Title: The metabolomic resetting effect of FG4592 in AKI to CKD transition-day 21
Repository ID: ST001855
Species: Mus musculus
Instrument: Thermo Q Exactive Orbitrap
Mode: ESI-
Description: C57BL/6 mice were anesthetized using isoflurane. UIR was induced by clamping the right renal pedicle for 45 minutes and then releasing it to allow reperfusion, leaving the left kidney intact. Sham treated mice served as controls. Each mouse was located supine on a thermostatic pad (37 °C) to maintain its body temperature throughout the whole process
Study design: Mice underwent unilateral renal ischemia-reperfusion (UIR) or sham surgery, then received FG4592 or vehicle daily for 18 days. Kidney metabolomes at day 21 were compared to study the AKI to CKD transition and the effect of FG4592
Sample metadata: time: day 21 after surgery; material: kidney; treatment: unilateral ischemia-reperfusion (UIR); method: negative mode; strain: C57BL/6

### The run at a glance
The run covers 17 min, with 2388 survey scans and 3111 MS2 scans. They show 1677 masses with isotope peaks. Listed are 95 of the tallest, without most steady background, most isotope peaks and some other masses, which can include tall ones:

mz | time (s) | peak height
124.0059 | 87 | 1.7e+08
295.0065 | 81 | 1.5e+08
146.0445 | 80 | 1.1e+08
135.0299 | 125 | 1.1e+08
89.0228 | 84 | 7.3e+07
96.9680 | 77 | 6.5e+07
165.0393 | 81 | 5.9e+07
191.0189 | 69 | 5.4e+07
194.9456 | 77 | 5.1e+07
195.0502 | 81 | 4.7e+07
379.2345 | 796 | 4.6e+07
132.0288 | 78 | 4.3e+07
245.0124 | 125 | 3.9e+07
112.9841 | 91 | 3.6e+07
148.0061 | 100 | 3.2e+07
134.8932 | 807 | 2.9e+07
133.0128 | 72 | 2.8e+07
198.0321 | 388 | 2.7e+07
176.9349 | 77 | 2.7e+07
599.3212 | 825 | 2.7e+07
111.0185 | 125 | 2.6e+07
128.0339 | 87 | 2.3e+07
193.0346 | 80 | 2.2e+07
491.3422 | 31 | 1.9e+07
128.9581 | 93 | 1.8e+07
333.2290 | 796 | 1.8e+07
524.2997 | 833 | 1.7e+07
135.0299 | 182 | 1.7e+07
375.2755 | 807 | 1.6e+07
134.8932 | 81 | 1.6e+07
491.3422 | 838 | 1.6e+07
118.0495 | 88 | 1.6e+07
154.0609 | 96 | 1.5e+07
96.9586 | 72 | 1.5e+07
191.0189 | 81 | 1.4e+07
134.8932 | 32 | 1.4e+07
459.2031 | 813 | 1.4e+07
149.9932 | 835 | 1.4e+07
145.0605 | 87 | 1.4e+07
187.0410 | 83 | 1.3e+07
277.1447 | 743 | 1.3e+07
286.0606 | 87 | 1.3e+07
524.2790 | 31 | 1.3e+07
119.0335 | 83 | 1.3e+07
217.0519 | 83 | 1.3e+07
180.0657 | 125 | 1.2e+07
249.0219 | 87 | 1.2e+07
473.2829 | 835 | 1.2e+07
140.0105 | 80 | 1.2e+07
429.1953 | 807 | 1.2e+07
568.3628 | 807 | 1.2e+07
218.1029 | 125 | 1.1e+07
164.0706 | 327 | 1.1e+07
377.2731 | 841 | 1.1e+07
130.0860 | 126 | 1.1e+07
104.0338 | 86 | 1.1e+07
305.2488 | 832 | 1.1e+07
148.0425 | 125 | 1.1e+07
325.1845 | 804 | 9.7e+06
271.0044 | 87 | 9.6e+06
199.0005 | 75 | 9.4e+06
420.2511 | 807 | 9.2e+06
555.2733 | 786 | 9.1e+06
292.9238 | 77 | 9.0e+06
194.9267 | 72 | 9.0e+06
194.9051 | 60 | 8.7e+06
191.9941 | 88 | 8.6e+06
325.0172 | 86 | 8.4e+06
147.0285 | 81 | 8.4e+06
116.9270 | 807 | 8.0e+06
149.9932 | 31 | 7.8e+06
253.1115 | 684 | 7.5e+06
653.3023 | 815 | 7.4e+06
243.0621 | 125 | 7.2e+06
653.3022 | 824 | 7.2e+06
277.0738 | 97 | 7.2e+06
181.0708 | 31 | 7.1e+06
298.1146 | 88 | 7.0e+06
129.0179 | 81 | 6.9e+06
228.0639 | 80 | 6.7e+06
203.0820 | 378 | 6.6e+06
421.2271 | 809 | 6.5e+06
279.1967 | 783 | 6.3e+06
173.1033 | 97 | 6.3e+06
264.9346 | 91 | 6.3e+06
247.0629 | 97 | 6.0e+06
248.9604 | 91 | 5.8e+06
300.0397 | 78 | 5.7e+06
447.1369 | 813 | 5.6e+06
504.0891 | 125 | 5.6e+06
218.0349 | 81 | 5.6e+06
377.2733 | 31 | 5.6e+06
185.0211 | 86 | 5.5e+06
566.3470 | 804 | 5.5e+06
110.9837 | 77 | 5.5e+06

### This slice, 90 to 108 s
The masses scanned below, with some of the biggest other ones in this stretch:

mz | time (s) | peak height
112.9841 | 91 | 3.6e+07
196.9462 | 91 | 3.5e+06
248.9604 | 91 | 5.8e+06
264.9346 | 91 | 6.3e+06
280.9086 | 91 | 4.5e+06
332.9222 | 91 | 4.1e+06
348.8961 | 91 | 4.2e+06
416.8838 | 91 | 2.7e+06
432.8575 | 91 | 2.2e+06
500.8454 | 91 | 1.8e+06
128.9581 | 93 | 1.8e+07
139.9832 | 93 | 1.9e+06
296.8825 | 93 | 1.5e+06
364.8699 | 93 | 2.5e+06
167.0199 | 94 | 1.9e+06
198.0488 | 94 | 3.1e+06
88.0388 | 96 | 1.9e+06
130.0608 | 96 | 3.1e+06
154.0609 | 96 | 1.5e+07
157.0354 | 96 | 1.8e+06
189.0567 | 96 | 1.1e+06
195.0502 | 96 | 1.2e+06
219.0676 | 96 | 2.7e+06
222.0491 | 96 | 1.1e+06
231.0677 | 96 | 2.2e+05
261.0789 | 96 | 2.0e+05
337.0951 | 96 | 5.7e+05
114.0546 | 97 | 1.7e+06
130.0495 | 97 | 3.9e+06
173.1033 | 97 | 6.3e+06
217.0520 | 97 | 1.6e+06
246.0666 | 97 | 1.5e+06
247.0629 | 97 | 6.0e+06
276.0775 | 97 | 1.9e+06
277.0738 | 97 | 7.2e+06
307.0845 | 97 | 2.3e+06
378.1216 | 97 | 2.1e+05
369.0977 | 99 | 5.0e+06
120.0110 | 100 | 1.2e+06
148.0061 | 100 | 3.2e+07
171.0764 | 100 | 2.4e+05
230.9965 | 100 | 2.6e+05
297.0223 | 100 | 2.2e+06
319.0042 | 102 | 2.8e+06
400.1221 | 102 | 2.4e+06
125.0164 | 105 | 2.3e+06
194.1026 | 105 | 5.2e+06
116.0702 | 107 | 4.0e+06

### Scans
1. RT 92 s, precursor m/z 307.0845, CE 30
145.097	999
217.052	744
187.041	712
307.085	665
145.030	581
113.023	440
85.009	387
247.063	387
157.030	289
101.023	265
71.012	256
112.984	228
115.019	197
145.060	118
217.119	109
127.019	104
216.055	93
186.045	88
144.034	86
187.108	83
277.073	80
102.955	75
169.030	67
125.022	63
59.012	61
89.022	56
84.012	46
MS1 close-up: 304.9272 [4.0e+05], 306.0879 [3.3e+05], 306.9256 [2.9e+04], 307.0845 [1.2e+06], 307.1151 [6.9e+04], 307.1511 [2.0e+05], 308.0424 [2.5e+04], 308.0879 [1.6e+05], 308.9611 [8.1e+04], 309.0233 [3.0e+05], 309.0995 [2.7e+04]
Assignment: Tentative composition C12H19O7S-. The call may need more than this one scan. Estimated probability 0.57.
Annotated peaks: m/z 307.085 C12H19O7S- precursor | m/z 277.073 C11H17O6S- (loss of CH2O) | m/z 247.063 C10H15O5S- (loss of C2H4O2) | m/z 217.052 C9H13O4S- (loss of C3H6O3) | m/z 187.041 C8H11O3S- (loss of C4H8O4) | m/z 169.030 C8H9O2S- (loss of C4H10O5) | m/z 157.030 C7H9O2S- (loss of C5H10O5) | m/z 145.030 C6H9O2S- (loss of C6H10O5) | m/z 125.022 C6H5O3- (loss of C6H14O4S) | m/z 113.023 C5H5O3- (loss of C7H14O4S) | m/z 101.023 C4H5O3- | m/z 89.022 C3H5O3- | m/z 71.012 C3H3O2- | m/z 59.012 C2H3O2-

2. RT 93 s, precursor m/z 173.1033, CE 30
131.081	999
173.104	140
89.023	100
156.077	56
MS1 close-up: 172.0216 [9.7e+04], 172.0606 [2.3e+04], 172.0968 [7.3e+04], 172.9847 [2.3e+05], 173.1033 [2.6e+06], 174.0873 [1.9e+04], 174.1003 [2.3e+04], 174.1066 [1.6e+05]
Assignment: Composition C6H13N4O2-; not identified further. Estimated probability 1.00.
Annotated peaks: m/z 173.104 C6H13N4O2- precursor | m/z 156.077 C6H10N3O2- (loss of NH3) | m/z 131.081 C5H11N2O2- (loss of CH2N2)

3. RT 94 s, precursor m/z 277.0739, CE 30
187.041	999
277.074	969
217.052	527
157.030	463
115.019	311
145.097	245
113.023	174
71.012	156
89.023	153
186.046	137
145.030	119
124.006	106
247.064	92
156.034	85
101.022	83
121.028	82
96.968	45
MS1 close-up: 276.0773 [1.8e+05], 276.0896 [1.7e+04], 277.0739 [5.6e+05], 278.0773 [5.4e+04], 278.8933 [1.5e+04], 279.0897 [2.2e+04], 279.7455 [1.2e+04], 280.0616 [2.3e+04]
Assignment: Precursor loses C2H4O2 to 217.052. Fragments with one fitting formula: 113.023 C5H5O3-, 89.023 C3H5O3-, 71.012 C3H3O2-. Often a marker: 113.023 (hexuronic acid or hexose fragment), 89.023 (lactate); isomers are possible.

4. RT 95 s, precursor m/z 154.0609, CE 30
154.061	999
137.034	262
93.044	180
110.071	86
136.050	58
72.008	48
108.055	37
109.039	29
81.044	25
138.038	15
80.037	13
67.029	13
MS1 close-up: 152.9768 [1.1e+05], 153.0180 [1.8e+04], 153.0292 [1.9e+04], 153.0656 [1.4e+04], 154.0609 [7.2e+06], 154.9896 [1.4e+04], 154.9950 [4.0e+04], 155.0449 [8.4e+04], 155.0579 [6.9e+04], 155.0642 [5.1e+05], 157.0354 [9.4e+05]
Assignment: histidine, C6H9N3O2, [M-H]-, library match (level 2). SMILES NC(Cc1c[nH]cn1)C(=O)O No standard was run, so an isomer is possible.
Annotated peaks: m/z 154.061 C6H8N3O2- precursor | m/z 137.034 C6H5N2O2- (loss of NH3) | m/z 136.050 C6H6N3O- (loss of H2O) | m/z 110.071 C5H8N3- (loss of CO2) | m/z 109.039 C5H5N2O- (loss of CH3NO) | m/z 108.055 C5H6N3- (loss of CH2O2) | m/z 93.044 C5H5N2- (loss of CH3NO2) | m/z 81.044 C4H5N2- (*Cc1c[nH]cn1) | m/z 72.008 C2H2NO2- (loss of C4H6N2) | m/z 67.029 C3H3N2- (loss of C3H5NO2)

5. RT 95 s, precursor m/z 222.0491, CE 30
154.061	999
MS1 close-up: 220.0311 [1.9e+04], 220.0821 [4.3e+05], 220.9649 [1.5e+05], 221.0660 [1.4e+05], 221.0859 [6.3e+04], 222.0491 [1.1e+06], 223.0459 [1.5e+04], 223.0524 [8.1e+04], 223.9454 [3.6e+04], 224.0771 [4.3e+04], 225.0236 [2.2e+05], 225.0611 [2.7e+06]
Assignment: Appears at about the same time as scan 4, and the two masses fit one molecule, C6H9N3O2, as [M-H]- there and [M-H+HCOONa]- here. Likely histidine, NC(Cc1c[nH]cn1)C(=O)O (C6H9N3O2, [M-H+HCOONa]-). This ion alone may not settle the call. Estimated probability 0.71.
Annotated peaks: m/z 154.061 C6H8N3O2- (loss of CHNaO2)

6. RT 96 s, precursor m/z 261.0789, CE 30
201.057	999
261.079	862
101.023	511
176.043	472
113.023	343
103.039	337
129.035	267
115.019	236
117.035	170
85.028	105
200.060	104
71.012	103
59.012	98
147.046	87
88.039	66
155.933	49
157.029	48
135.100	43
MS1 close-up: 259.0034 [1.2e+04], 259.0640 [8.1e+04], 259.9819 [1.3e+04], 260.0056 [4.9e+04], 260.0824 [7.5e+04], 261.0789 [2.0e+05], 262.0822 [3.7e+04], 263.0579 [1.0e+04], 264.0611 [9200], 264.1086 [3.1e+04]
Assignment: Precursor loses C2H4O2 to 201.057. Fragments with one fitting formula: 113.023 C5H5O3-, 103.039 C4H7O3-, 71.012 C3H3O2-, 59.012 C2H3O2-. Often a marker: 113.023 (hexuronic acid or hexose fragment); isomers are possible.

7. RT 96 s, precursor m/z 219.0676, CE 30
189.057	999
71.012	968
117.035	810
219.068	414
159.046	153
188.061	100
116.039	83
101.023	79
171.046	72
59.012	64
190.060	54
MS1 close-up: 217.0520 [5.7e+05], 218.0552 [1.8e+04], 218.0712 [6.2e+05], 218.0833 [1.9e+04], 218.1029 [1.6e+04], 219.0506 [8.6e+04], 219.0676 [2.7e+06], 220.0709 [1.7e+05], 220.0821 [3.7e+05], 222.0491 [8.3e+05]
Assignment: Precursor loses CH2O to 189.057, C2H4O2 to 159.046. Fragments with one fitting formula: 71.012 C3H3O2-, 59.012 C2H3O2-.

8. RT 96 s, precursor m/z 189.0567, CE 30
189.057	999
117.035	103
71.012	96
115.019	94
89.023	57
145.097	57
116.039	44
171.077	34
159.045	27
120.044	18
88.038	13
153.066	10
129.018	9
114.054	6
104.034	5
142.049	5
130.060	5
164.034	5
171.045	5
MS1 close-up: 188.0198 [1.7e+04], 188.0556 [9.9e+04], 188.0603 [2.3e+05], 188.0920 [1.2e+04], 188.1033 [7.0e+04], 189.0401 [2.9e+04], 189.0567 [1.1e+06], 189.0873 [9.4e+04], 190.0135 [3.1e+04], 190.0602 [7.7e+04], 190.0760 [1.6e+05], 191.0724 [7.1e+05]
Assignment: Precursor loses CH2O to 159.045. Fragments with one fitting formula: 89.023 C3H5O3-, 71.012 C3H3O2-. Often a marker: 89.023 (lactate); isomers are possible.

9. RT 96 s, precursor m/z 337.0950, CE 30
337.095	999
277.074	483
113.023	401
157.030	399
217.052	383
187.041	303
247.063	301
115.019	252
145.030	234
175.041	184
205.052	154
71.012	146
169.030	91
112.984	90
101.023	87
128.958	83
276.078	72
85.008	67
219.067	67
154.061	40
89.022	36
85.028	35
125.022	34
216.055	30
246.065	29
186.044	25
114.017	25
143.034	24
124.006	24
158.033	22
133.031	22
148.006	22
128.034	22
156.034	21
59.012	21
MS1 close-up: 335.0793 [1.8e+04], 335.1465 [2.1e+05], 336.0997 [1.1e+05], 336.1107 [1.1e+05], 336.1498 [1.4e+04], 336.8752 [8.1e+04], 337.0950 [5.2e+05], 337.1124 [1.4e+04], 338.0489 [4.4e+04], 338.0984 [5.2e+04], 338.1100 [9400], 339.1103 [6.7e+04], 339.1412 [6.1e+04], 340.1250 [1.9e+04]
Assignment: Precursor loses C2H4O2 to 277.074, C5H8O4 to 205.052, C6H10O5 to 175.041, C6H12O6 to 157.030. Fragments with one fitting formula: 114.017 C4H4NO3-, 113.023 C5H5O3-, 89.022 C3H5O3-, 71.012 C3H3O2-. Often a marker: 113.023 (hexuronic acid or hexose fragment); isomers are possible.

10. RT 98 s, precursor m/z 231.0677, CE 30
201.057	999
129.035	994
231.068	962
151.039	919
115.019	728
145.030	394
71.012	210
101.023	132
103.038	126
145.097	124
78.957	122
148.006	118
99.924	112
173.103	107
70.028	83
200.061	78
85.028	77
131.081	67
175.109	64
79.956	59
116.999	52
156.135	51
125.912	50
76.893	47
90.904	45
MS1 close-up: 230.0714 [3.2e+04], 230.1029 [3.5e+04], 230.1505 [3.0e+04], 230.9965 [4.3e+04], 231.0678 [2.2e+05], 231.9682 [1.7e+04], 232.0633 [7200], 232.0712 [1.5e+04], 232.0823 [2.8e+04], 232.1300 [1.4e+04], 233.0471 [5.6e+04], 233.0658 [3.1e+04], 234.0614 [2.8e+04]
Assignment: Precursor loses CH2O to 201.057. Fragments with one fitting formula: 103.038 C4H7O3-, 101.023 C4H5O3-, 71.012 C3H3O2-.

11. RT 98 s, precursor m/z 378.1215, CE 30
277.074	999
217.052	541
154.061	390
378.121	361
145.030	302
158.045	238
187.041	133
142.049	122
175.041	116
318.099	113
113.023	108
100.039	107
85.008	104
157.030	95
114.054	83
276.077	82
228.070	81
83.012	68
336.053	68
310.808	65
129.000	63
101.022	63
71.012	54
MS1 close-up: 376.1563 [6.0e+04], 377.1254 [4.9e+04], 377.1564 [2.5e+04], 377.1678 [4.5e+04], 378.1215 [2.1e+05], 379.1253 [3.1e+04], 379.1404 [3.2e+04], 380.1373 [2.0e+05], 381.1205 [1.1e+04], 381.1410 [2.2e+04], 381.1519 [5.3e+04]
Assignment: Precursor loses C2H4O2 to 318.099, C8H13NO5 to 175.041. Fragments with one fitting formula: 142.049 C6H8NO3-, 71.012 C3H3O2-.

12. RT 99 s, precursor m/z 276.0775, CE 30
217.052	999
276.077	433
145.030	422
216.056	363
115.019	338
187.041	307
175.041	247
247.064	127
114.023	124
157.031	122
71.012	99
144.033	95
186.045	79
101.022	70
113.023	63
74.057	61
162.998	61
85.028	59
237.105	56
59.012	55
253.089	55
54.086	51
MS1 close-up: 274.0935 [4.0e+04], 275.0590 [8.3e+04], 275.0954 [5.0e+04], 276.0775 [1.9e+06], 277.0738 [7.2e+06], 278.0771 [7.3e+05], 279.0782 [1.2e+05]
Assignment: Precursor loses C2H4O2 to 216.056, C6H10O5 to 114.023. Fragments with one fitting formula: 71.012 C3H3O2-.

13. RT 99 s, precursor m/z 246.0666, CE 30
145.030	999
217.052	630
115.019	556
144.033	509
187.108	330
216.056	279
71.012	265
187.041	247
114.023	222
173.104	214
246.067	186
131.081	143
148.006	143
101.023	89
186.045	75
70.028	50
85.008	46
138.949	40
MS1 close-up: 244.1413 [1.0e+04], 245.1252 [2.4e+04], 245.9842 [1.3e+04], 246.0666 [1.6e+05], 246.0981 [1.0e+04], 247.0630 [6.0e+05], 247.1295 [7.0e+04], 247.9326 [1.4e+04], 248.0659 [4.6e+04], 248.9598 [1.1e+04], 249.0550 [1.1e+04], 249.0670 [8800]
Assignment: Precursor loses CH2O to 216.056.

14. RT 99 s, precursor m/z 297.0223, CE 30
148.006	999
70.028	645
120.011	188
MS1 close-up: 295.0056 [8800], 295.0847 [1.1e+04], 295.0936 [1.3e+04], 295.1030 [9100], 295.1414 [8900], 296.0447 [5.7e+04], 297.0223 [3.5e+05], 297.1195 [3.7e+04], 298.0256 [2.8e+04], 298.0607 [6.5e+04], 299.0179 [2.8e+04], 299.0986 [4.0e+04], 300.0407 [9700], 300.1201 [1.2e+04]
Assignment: The ion at 148.006 would be the monomer if this is a proton-bound dimer. Fragments with one fitting formula: 70.028 C3H4NO-. Ranked ion formulas (unconfirmed): C16H7ClFN2O-, score 0.16; C8H13N2O6S2-, score 0.15.

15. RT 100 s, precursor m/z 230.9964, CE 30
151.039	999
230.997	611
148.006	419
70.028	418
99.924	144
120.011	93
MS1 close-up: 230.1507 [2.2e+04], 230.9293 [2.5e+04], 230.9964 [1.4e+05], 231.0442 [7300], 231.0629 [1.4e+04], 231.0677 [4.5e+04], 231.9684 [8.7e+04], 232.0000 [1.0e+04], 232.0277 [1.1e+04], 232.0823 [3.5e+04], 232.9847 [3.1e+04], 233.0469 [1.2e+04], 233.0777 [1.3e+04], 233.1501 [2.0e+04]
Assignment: Ion C8H7O6S-, likely [M-H]- of C8H8O6S; structure open. A better scan would help confirm this. Estimated probability 0.90.
Annotated peaks: m/z 230.997 C8H7O6S- precursor | m/z 151.039 C8H7O3- (loss of SO3)

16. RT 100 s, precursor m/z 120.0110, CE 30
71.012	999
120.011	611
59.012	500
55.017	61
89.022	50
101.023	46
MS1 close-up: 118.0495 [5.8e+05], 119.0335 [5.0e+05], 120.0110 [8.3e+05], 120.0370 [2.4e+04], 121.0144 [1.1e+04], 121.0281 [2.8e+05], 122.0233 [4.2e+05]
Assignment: Ranked ion formulas (unconfirmed): C3H6NO2S-, score 0.86. If right, neutral C3H7NO2S, [M-H]-. Under C3H6NO2S-: fragment formulas: 71.012 C3H3O2-, 59.012 C2H3O2-, 55.017 C3H3O-.

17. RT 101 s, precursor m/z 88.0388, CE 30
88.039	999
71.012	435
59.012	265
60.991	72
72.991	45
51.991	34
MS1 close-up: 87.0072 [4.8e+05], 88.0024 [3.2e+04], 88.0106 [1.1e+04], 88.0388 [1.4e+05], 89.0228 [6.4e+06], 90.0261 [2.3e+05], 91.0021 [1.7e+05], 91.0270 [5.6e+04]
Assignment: Precursor loses NH3 to 71.012. Fragments with one fitting formula: 71.012 C3H3O2-, 59.012 C2H3O2-.

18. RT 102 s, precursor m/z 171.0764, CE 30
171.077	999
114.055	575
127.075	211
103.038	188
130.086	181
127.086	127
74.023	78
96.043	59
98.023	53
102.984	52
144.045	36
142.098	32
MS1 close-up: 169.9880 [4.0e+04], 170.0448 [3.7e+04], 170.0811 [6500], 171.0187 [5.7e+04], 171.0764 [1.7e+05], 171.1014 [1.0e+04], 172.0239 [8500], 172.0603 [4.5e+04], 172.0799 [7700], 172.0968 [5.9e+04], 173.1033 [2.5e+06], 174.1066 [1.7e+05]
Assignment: [M-H]- of C7H12N2O3; a weak lead is Glycyl-L-proline, NCC(=O)N1CCCC1C(=O)O or something close to it. Estimated probability 0.52.
Annotated peaks: m/z 171.077 C7H11N2O3- precursor | m/z 127.086 C6H11N2O- (loss of CO2) | m/z 114.055 C5H8NO2- (loss of C2H3NO) | m/z 103.038 C4H7O3- (loss of C3H4N2) | m/z 98.023 C4H4NO2- (loss of C3H7NO) | m/z 96.043 C5H6NO- (loss of C2H5NO2) | m/z 74.023 C2H4NO2- (loss of C5H7NO)

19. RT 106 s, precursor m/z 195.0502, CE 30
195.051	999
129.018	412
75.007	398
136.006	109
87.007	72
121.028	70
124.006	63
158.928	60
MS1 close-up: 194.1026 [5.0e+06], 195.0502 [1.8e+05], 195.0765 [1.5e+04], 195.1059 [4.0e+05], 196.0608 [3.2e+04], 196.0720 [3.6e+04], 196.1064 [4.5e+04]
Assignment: Composition C6H11O7-; not identified further. Estimated probability 1.00. Class: Organooxygen compounds.
Annotated peaks: m/z 195.051 C6H11O7- precursor | m/z 129.018 C5H5O4- | m/z 87.007 C3H3O3- (loss of C3H8O4) | m/z 75.007 C2H3O3- (loss of C4H8O4)

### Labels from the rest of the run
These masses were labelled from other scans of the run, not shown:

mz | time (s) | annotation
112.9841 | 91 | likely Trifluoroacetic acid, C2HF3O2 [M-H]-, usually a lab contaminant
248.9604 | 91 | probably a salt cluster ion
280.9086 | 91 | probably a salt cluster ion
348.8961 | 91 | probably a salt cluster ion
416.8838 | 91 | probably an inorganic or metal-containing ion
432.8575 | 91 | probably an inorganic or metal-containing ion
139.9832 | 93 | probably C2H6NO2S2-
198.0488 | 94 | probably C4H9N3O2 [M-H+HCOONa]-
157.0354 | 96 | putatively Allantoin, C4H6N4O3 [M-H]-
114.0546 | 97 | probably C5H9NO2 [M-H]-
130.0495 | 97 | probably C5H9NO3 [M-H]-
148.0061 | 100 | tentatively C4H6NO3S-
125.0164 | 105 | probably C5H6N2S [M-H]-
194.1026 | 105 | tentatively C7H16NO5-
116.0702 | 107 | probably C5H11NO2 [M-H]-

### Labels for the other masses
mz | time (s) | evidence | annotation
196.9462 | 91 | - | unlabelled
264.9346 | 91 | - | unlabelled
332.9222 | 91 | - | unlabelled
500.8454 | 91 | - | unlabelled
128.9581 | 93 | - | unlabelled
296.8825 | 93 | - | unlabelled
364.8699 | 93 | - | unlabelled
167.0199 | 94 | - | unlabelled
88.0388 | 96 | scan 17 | unlabelled
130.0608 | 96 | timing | probably [M-H]- of the molecule that gives 198.0488 (C4H9N3O2)
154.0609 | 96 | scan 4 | putatively histidine, C6H9N3O2 [M-H]-
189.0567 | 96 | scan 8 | unlabelled
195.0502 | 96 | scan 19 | C6H11O7-
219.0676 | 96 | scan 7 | unlabelled
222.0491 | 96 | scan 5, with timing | probably [M-H+HCOONa]- of the molecule that gives 154.0609 (putatively histidine)
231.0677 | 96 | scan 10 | unlabelled
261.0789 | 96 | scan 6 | unlabelled
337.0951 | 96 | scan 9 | unlabelled
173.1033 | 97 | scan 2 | C6H13N4O2-
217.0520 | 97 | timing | probably an in-source fragment of the molecule that gives 307.0845 (tentatively C12H19O7S-)
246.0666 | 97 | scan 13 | unlabelled
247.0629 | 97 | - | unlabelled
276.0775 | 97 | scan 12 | unlabelled
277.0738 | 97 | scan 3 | unlabelled
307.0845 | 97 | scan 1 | tentatively C12H19O7S-
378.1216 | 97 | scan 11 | unlabelled
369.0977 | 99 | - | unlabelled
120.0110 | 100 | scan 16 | unlabelled
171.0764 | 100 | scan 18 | tentatively Glycyl-L-proline or an isomer, C7H12N2O3 [M-H]-
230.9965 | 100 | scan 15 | probably C8H8O6S [M-H]-
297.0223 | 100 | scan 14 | unlabelled
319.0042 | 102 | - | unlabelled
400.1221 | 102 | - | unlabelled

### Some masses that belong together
- At 94 s, 2 masses probably come from one molecule, C4H9N3O2: 198.0488 [M-H+HCOONa]- and 130.0608 [M-H]-.
- At 96 s, 2 masses probably come from one molecule, putatively histidine (C6H9N3O2): 154.0609 [M-H]- and 222.0491 [M-H+HCOONa]-.